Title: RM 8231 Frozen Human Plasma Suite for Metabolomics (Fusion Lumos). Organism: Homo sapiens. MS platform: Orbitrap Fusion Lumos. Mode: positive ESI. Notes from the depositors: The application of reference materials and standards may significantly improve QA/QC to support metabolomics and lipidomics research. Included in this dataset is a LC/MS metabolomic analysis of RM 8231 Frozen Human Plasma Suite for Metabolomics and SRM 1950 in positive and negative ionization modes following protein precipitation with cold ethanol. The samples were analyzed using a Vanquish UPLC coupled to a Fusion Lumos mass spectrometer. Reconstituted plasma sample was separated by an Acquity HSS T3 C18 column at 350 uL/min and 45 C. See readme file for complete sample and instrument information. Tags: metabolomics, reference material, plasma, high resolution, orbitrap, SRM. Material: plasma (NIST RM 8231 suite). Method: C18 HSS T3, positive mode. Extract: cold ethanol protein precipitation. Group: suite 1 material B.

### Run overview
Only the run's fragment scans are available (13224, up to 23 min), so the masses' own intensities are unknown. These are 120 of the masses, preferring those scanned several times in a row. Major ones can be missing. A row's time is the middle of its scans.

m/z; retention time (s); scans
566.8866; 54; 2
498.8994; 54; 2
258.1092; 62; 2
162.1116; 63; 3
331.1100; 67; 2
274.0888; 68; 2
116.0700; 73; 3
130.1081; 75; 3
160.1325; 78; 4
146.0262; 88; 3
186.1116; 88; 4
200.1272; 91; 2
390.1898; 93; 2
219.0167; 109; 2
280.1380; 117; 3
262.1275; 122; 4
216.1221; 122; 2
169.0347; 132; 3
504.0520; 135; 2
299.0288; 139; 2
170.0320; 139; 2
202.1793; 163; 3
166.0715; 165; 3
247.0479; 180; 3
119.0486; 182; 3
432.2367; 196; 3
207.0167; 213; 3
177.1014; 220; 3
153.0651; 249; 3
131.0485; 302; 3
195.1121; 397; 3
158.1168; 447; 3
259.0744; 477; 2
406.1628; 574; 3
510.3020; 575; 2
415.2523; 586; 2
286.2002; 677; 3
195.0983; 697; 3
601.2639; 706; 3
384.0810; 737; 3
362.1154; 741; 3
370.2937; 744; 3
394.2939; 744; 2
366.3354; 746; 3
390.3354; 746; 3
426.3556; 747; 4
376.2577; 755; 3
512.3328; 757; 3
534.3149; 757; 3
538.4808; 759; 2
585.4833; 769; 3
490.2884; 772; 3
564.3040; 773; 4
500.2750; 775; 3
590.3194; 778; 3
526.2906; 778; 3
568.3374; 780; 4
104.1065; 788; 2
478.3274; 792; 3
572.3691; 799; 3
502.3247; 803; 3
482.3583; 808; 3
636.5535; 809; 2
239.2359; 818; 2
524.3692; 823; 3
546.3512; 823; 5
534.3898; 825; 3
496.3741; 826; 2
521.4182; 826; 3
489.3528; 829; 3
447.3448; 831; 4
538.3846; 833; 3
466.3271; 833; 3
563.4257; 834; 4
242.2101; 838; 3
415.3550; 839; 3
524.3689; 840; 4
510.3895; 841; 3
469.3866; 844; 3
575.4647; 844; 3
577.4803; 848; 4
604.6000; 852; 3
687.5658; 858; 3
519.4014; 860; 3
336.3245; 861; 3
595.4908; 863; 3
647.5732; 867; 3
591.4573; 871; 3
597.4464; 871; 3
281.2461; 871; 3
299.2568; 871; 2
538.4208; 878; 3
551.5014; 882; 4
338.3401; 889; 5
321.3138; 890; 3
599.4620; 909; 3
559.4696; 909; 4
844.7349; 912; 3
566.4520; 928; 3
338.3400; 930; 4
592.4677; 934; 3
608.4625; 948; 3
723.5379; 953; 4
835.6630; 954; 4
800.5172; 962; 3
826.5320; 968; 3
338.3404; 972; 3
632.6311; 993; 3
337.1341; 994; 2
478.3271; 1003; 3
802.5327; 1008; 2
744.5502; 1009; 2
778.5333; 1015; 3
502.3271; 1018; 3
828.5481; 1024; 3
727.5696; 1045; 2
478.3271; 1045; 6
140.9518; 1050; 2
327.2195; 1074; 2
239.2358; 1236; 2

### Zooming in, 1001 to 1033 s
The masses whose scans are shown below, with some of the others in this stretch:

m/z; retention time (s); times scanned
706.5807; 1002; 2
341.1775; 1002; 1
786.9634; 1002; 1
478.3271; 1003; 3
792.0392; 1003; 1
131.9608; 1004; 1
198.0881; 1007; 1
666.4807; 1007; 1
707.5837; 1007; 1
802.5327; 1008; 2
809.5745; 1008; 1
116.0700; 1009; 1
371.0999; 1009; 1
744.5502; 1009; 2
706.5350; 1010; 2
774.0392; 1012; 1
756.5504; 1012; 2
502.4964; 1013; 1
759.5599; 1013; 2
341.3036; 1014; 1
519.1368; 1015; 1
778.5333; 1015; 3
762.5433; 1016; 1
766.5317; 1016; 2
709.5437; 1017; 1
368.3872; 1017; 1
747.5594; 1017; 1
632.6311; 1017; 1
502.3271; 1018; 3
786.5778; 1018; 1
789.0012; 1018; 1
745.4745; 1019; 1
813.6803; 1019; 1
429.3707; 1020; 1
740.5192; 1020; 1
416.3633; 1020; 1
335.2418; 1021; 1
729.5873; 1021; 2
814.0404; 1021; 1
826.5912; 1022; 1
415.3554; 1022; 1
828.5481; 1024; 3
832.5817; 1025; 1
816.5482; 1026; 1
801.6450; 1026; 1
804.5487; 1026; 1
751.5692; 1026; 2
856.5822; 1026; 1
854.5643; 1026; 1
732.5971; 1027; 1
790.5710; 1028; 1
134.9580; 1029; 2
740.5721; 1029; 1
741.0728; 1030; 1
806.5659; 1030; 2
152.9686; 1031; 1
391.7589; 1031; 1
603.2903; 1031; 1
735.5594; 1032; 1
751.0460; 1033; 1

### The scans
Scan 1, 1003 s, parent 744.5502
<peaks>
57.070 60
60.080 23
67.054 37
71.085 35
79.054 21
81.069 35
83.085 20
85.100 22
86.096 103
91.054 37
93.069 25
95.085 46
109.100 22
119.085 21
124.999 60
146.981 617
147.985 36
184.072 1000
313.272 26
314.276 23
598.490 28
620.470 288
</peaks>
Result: Likely formula C41H78NO8P ([M+H]+, ion C41H79NO8P+).
Annotated peaks: m/z 184.072 C5H15NO4P+ | m/z 124.999 C2H6O4P+ | m/z 95.085 C7H11+ | m/z 86.096 C5H12N+ | m/z 57.070 C4H9+

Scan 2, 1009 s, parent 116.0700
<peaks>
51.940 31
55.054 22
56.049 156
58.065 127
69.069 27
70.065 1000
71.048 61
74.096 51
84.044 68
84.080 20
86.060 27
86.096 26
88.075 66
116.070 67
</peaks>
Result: [M+H]+ of C5H9NO2, probably Proline, O=C(O)C1CCCN1. Likely class: Carboxylic acids and derivatives.
Annotated peaks: m/z 116.070 C5H10NO2+ precursor | m/z 88.075 C4H10NO+ (CO lost) | m/z 84.044 C4H6NO+ (CH4O lost) | m/z 71.048 C4H7O+ (CH3NO lost) | m/z 70.065 C4H8N+ pyrrolinium (proline/pyrrolidine immonium) | m/z 58.065 C3H8N+ (C2H2O2 lost) | m/z 56.049 C3H6N+ (C2H4O2 lost)
Possible structures for C5H9NO2 [M+H]+ (probability): Proline, O=C(O)C1CCCN1, p=0.70 | not listed, p=0.30

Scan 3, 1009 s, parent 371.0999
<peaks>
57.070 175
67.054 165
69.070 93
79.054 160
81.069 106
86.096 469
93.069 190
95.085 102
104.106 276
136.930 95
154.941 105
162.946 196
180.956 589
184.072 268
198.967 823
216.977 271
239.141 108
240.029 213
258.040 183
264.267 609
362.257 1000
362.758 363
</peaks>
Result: Fragments with one fitting formula: 104.106 C5H14NO+, 95.085 C7H11+, 93.069 C7H9+, 86.096 C5H12N+, 81.069 C6H9+, 79.054 C6H7+, 69.070 C5H9+, 67.054 C5H7+, 57.070 C4H9+. Formula: undetermined. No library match.

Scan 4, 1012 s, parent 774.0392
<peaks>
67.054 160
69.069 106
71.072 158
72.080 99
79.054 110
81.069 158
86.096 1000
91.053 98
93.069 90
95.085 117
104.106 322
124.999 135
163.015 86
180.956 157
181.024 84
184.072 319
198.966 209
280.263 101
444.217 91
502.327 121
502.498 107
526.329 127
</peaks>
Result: Fragments with one fitting formula: 104.106 C5H14NO+, 95.085 C7H11+, 93.069 C7H9+, 91.053 C7H7+, 86.096 C5H12N+, 81.069 C6H9+, 79.054 C6H7+, 72.080 C4H10N+, 69.069 C5H9+, 67.054 C5H7+. Formula: undetermined. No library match.

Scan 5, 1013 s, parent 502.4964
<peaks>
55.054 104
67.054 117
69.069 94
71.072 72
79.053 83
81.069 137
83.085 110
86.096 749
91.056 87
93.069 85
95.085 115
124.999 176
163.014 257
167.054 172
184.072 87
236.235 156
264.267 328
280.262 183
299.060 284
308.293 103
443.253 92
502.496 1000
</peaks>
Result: Likely formula C34H67NO3 ([M+H-2H2O]+, ion C34H64NO+).
Annotated peaks: m/z 502.496 C34H64NO+ precursor | m/z 308.293 C20H38NO+ (C14H26 lost) | m/z 280.262 C18H34NO+ | m/z 264.267 C18H34N+ | m/z 236.235 C16H30N+ | m/z 95.085 C7H11+ | m/z 93.069 C7H9+ | m/z 86.096 C5H12N+ | m/z 83.085 C6H11+ | m/z 81.069 C6H9+ | m/z 79.053 C6H7+ | m/z 69.069 C5H9+ | m/z 67.054 C5H7+ | m/z 55.054 C4H7+

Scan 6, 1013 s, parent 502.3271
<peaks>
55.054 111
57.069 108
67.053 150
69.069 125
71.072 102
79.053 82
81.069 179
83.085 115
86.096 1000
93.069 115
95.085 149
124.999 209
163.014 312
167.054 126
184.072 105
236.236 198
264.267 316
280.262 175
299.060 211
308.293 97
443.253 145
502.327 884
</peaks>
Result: Ion formula probably C26H49NO6P+.
Annotated peaks: m/z 502.327 C26H49NO6P+ precursor | m/z 443.253 C23H40O6P+ (C3H9N lost) | m/z 308.293 C20H38NO+ (C6H11O5P lost) | m/z 280.262 C18H34NO+ | m/z 264.267 C18H34N+ | m/z 236.236 C16H30N+ | m/z 184.072 C5H15NO4P+ | m/z 163.014 C5H8O4P+ | m/z 124.999 C2H6O4P+ | m/z 95.085 C7H11+ | m/z 93.069 C7H9+ | m/z 86.096 C5H12N+ | m/z 83.085 C6H11+ | m/z 81.069 C6H9+ | m/z 79.053 C6H7+ | m/z 69.069 C5H9+ | m/z 67.053 C5H7+ | m/z 57.069 C4H9+ | m/z 55.054 C4H7+

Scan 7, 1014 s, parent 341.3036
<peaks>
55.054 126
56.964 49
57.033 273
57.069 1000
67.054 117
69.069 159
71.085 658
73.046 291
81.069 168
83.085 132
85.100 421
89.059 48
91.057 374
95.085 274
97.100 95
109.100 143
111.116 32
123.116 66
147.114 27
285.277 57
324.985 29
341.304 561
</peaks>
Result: Likely the lipid MG 18:0 (C21H42O4, [M+H-H2O]+).
Annotated peaks: m/z 341.304 C21H41O3+ precursor | m/z 285.277 C18H37O2+ (C3H4O lost) | m/z 123.116 C9H15+ | m/z 109.100 C8H13+ | m/z 97.100 C7H13+ | m/z 95.085 C7H11+ | m/z 85.100 C6H13+ | m/z 83.085 C6H11+ | m/z 81.069 C6H9+ | m/z 71.085 C5H11+ | m/z 69.069 C5H9+ | m/z 67.054 C5H7+ | m/z 57.069 C4H9+ | m/z 57.033 C3H5O+ | m/z 55.054 C4H7+

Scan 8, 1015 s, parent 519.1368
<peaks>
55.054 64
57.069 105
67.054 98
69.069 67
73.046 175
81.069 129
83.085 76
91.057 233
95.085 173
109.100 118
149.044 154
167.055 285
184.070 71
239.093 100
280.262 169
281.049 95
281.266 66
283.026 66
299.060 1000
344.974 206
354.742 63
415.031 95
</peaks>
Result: Reads as siloxane background ion.

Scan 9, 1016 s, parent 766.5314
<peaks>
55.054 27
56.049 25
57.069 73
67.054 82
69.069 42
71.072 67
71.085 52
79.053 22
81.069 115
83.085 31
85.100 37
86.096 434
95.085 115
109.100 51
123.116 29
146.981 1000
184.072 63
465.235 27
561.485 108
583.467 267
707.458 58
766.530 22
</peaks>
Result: Likely formula C41H78NO8P ([M+Na]+, ion C41H78NNaO8P+).
Annotated peaks: m/z 766.530 C41H78NNaO8P+ precursor | m/z 707.458 C38H69NaO8P+ (C3H9N lost) | m/z 583.467 C38H63O4+ | m/z 561.485 C36H65O4+ | m/z 146.981 C2H5NaO4P+ | m/z 109.100 C8H13+ | m/z 95.085 C7H11+ | m/z 86.096 C5H12N+ | m/z 81.069 C6H9+ | m/z 71.085 C5H11+ | m/z 69.069 C5H9+ | m/z 67.054 C5H7+ | m/z 57.069 C4H9+

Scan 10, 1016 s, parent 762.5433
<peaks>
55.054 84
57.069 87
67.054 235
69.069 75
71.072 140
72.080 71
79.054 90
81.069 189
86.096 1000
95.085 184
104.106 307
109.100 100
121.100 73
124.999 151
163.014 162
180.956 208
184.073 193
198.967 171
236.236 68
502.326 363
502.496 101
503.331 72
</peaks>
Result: Fragments with one fitting formula: 121.100 C9H13+, 109.100 C8H13+, 104.106 C5H14NO+, 95.085 C7H11+, 86.096 C5H12N+, 81.069 C6H9+, 79.054 C6H7+, 72.080 C4H10N+, 69.069 C5H9+, 67.054 C5H7+, 57.069 C4H9+, 55.054 C4H7+. Formula: undetermined. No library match.

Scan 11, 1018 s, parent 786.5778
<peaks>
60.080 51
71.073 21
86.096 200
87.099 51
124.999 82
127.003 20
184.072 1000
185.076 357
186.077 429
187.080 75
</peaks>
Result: Fragments with one fitting formula: 86.096 C5H12N+, 60.080 C3H10N+. Formula: undetermined. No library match.

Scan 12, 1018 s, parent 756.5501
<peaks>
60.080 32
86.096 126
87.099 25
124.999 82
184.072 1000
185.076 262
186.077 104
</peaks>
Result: phosphatidylcholine; PC 34:3; C42H78NO8P; [M+H]+.
Annotated peaks: m/z 184.072 C5H15NO4P+ | m/z 124.999 C2H6O4P+ | m/z 86.096 C5H12N+

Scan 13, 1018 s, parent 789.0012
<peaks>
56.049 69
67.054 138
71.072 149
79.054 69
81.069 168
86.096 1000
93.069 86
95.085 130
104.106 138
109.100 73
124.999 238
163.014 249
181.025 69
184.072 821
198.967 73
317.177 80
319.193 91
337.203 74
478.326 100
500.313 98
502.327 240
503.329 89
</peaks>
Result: Fragments with one fitting formula: 109.100 C8H13+, 104.106 C5H14NO+, 95.085 C7H11+, 93.069 C7H9+, 86.096 C5H12N+, 81.069 C6H9+, 79.054 C6H7+, 67.054 C5H7+, 56.049 C3H6N+. Formula: undetermined. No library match.

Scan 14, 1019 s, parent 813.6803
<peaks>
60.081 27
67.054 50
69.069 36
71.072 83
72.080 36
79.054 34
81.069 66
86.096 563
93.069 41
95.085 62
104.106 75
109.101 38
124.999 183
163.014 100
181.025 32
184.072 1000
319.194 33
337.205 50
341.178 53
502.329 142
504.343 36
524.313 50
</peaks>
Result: Fragments are those of a sphingomyelin. Mass fits SM 42:2;O2, C47H93N2O6P, as [M+H]+. Sum composition; the individual chains are not resolved.
Annotated peaks: m/z 184.072 C5H15NO4P+ | m/z 163.014 C5H8O4P+ | m/z 124.999 C2H6O4P+ | m/z 104.106 C5H14NO+ | m/z 95.085 C7H11+ | m/z 93.069 C7H9+ | m/z 86.096 C5H12N+ | m/z 81.069 C6H9+ | m/z 67.054 C5H7+

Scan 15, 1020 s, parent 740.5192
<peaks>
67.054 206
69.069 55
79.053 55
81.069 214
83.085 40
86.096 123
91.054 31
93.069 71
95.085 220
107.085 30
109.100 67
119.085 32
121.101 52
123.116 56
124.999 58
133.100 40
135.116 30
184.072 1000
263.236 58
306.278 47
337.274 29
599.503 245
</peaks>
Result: The ion is C41H75NO8P+.
Annotated peaks: m/z 306.278 C20H36NO+ | m/z 263.236 C18H31O+ | m/z 184.072 C5H15NO4P+ | m/z 133.100 C10H13+ | m/z 124.999 C2H6O4P+ | m/z 123.116 C9H15+ | m/z 121.101 C9H13+ | m/z 109.100 C8H13+ | m/z 95.085 C7H11+ | m/z 93.069 C7H9+ | m/z 86.096 C5H12N+ | m/z 81.069 C6H9+ | m/z 79.053 C6H7+ | m/z 69.069 C5H9+ | m/z 67.054 C5H7+

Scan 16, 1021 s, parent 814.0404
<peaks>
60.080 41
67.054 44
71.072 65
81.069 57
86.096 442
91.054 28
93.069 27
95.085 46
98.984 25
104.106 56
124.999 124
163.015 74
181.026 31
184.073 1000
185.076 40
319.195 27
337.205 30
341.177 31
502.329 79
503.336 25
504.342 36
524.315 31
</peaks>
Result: Fragments with one fitting formula: 104.106 C5H14NO+, 86.096 C5H12N+, 81.069 C6H9+. Formula: undetermined. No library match.

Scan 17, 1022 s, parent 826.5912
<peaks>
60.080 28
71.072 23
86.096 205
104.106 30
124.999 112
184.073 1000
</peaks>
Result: Likely formula C46H84NO9P ([M+H]+, ion C46H85NO9P+). Likely class: Glycerophospholipids.
Annotated peaks: m/z 184.073 C5H15NO4P+ | m/z 124.999 C2H6O4P+ | m/z 86.096 C5H12N+

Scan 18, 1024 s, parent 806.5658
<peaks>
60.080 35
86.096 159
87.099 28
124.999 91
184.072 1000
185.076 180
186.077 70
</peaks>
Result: Lipid: PC 38:6 (C46H80NO8P, [M+H]+).
Annotated peaks: m/z 184.072 C5H15NO4P+ | m/z 124.999 C2H6O4P+ | m/z 86.096 C5H12N+

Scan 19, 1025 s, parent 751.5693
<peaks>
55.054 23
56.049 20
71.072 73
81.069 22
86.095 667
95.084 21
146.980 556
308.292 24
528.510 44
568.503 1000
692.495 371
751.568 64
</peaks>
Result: Likely formula C41H81N2O6P ([M+Na]+, ion C41H81N2NaO6P+).
Annotated peaks: m/z 751.568 C41H81N2NaO6P+ precursor | m/z 692.495 C38H72NNaO6P+ (C3H9N lost) | m/z 528.510 C36H66NO+ | m/z 146.980 C2H5NaO4P+ | m/z 86.095 C5H12N+

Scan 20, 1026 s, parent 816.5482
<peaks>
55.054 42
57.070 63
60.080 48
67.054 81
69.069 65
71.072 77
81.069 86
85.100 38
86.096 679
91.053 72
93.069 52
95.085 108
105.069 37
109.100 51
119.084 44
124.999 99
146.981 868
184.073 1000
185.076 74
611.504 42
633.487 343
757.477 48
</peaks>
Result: The ion is C45H80NNaO8P+.
Annotated peaks: m/z 146.981 C2H5NaO4P+ | m/z 119.084 C9H11+ | m/z 109.100 C8H13+ | m/z 95.085 C7H11+ | m/z 93.069 C7H9+ | m/z 91.053 C7H7+ | m/z 86.096 C5H12N+ | m/z 81.069 C6H9+ | m/z 69.069 C5H9+ | m/z 67.054 C5H7+ | m/z 60.080 C3H10N+ | m/z 57.070 C4H9+ | m/z 55.054 C4H7+

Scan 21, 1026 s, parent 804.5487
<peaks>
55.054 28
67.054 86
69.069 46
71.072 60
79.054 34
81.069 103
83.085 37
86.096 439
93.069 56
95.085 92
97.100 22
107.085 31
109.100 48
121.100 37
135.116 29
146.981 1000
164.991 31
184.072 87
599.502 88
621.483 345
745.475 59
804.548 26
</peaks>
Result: Likely formula C44H80NO8P ([M+Na]+, ion C44H80NNaO8P+). Likely class: Glycerophospholipids.
Annotated peaks: m/z 804.548 C44H80NNaO8P+ precursor | m/z 621.483 C41H65O4+ | m/z 146.981 C2H5NaO4P+ | m/z 109.100 C8H13+ | m/z 95.085 C7H11+ | m/z 93.069 C7H9+ | m/z 86.096 C5H12N+ | m/z 81.069 C6H9+ | m/z 69.069 C5H9+ | m/z 67.054 C5H7+

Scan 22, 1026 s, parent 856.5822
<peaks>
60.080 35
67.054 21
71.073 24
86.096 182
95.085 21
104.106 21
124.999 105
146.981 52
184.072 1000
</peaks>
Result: [M+H]+ of PC 42:9, C50H82NO8P.
Annotated peaks: m/z 184.072 C5H15NO4P+ | m/z 124.999 C2H6O4P+ | m/z 86.096 C5H12N+

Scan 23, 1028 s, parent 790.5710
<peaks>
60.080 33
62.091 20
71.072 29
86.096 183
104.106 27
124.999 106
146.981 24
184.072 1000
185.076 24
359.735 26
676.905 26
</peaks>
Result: [M+H]+ of PC O-38:7, C46H80NO7P.
Annotated peaks: m/z 184.072 C5H15NO4P+ | m/z 124.999 C2H6O4P+ | m/z 86.096 C5H12N+

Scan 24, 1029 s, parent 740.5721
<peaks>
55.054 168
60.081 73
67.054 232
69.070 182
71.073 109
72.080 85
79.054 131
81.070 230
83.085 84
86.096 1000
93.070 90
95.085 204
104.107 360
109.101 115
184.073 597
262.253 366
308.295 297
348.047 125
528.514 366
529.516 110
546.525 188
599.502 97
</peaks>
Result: Fragments with one fitting formula: 109.101 C8H13+, 104.107 C5H14NO+, 95.085 C7H11+, 93.070 C7H9+, 86.096 C5H12N+, 83.085 C6H11+, 81.070 C6H9+, 79.054 C6H7+, 72.080 C4H10N+, 69.070 C5H9+, 67.054 C5H7+, 60.081 C3H10N+, 55.054 C4H7+. Formula: undetermined. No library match.

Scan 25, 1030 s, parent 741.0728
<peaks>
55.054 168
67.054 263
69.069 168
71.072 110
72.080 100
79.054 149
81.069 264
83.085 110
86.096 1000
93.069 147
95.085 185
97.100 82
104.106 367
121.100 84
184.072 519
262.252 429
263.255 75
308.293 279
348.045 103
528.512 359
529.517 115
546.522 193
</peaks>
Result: Fragments with one fitting formula: 121.100 C9H13+, 104.106 C5H14NO+, 97.100 C7H13+, 95.085 C7H11+, 93.069 C7H9+, 86.096 C5H12N+, 83.085 C6H11+, 81.069 C6H9+, 79.054 C6H7+, 72.080 C4H10N+, 69.069 C5H9+, 67.054 C5H7+, 55.054 C4H7+. Formula: undetermined. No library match.

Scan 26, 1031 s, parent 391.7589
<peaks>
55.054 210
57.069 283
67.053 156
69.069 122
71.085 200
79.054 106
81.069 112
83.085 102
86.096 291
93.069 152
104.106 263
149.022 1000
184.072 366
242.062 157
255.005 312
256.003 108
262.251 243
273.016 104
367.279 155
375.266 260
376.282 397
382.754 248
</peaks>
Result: Fragments with one fitting formula: 104.106 C5H14NO+, 93.069 C7H9+, 86.096 C5H12N+, 83.085 C6H11+, 81.069 C6H9+, 79.054 C6H7+, 71.085 C5H11+, 69.069 C5H9+, 67.053 C5H7+, 57.069 C4H9+, 55.054 C4H7+. Formula: undetermined. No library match.

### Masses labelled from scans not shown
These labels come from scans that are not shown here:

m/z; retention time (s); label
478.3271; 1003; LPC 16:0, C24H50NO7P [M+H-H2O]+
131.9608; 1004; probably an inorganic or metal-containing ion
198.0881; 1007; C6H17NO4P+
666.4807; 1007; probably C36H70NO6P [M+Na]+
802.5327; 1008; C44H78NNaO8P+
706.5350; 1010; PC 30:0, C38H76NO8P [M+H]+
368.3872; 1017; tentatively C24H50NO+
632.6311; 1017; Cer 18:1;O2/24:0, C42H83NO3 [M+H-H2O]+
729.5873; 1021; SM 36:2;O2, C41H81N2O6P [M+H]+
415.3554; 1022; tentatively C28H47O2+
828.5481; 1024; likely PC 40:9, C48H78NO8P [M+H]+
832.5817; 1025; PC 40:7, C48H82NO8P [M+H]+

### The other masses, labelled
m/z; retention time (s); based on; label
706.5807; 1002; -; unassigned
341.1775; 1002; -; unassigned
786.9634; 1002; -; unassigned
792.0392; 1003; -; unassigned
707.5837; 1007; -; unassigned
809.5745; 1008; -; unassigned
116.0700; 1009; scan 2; likely Proline, C5H9NO2 [M+H]+
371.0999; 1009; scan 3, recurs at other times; unassigned (perhaps background, or a peak's tail)
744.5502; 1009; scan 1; probably C41H78NO8P [M+H]+
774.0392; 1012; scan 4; unassigned
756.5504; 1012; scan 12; PC 34:3, C42H78NO8P [M+H]+
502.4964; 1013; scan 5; probably C34H67NO3 [M+H-2H2O]+
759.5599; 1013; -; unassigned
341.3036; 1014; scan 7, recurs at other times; likely MG 18:0, C21H42O4 [M+H-H2O]+ (perhaps background, or a peak's tail)
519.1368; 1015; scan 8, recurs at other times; probably a siloxane background ion (perhaps background, or a peak's tail)
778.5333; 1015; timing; probably [M+Na]+ of the molecule that gives 756.5504 (PC 34:3)
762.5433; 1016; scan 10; unassigned
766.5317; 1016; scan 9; probably C41H78NO8P [M+Na]+
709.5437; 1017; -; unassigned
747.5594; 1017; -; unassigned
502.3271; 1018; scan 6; tentatively C26H49NO6P+
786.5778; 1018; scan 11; unassigned
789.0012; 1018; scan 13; unassigned
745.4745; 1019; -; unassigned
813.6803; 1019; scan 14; SM 42:2;O2, C47H93N2O6P [M+H]+
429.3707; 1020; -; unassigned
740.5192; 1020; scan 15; C41H75NO8P+
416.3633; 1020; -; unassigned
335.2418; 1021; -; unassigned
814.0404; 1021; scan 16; unassigned
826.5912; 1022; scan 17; probably C46H84NO9P [M+H]+
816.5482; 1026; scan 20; C45H80NNaO8P+
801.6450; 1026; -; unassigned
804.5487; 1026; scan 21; probably C44H80NO8P [M+Na]+
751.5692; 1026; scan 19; probably C41H81N2O6P [M+Na]+
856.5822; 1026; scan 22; PC 42:9, C50H82NO8P [M+H]+
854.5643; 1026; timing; probably [M+Na]+ of the molecule that gives 832.5817 (PC 40:7)
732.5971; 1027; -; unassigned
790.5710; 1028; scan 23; PC O-38:7, C46H80NO7P [M+H]+
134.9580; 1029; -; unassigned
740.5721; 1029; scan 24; unassigned
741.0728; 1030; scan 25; unassigned
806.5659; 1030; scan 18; PC 38:6, C46H80NO8P [M+H]+
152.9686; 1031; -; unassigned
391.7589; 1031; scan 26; unassigned
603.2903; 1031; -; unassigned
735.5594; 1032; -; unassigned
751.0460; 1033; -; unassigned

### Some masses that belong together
- At 1012 s, 2 masses probably come from one molecule, PC 34:3 (C42H78NO8P): 756.5504 [M+H]+ and 778.5333 [M+Na]+.
- At 1025 s, 2 masses probably come from one molecule, PC 40:7 (C48H82NO8P): 832.5817 [M+H]+ and 854.5643 [M+Na]+.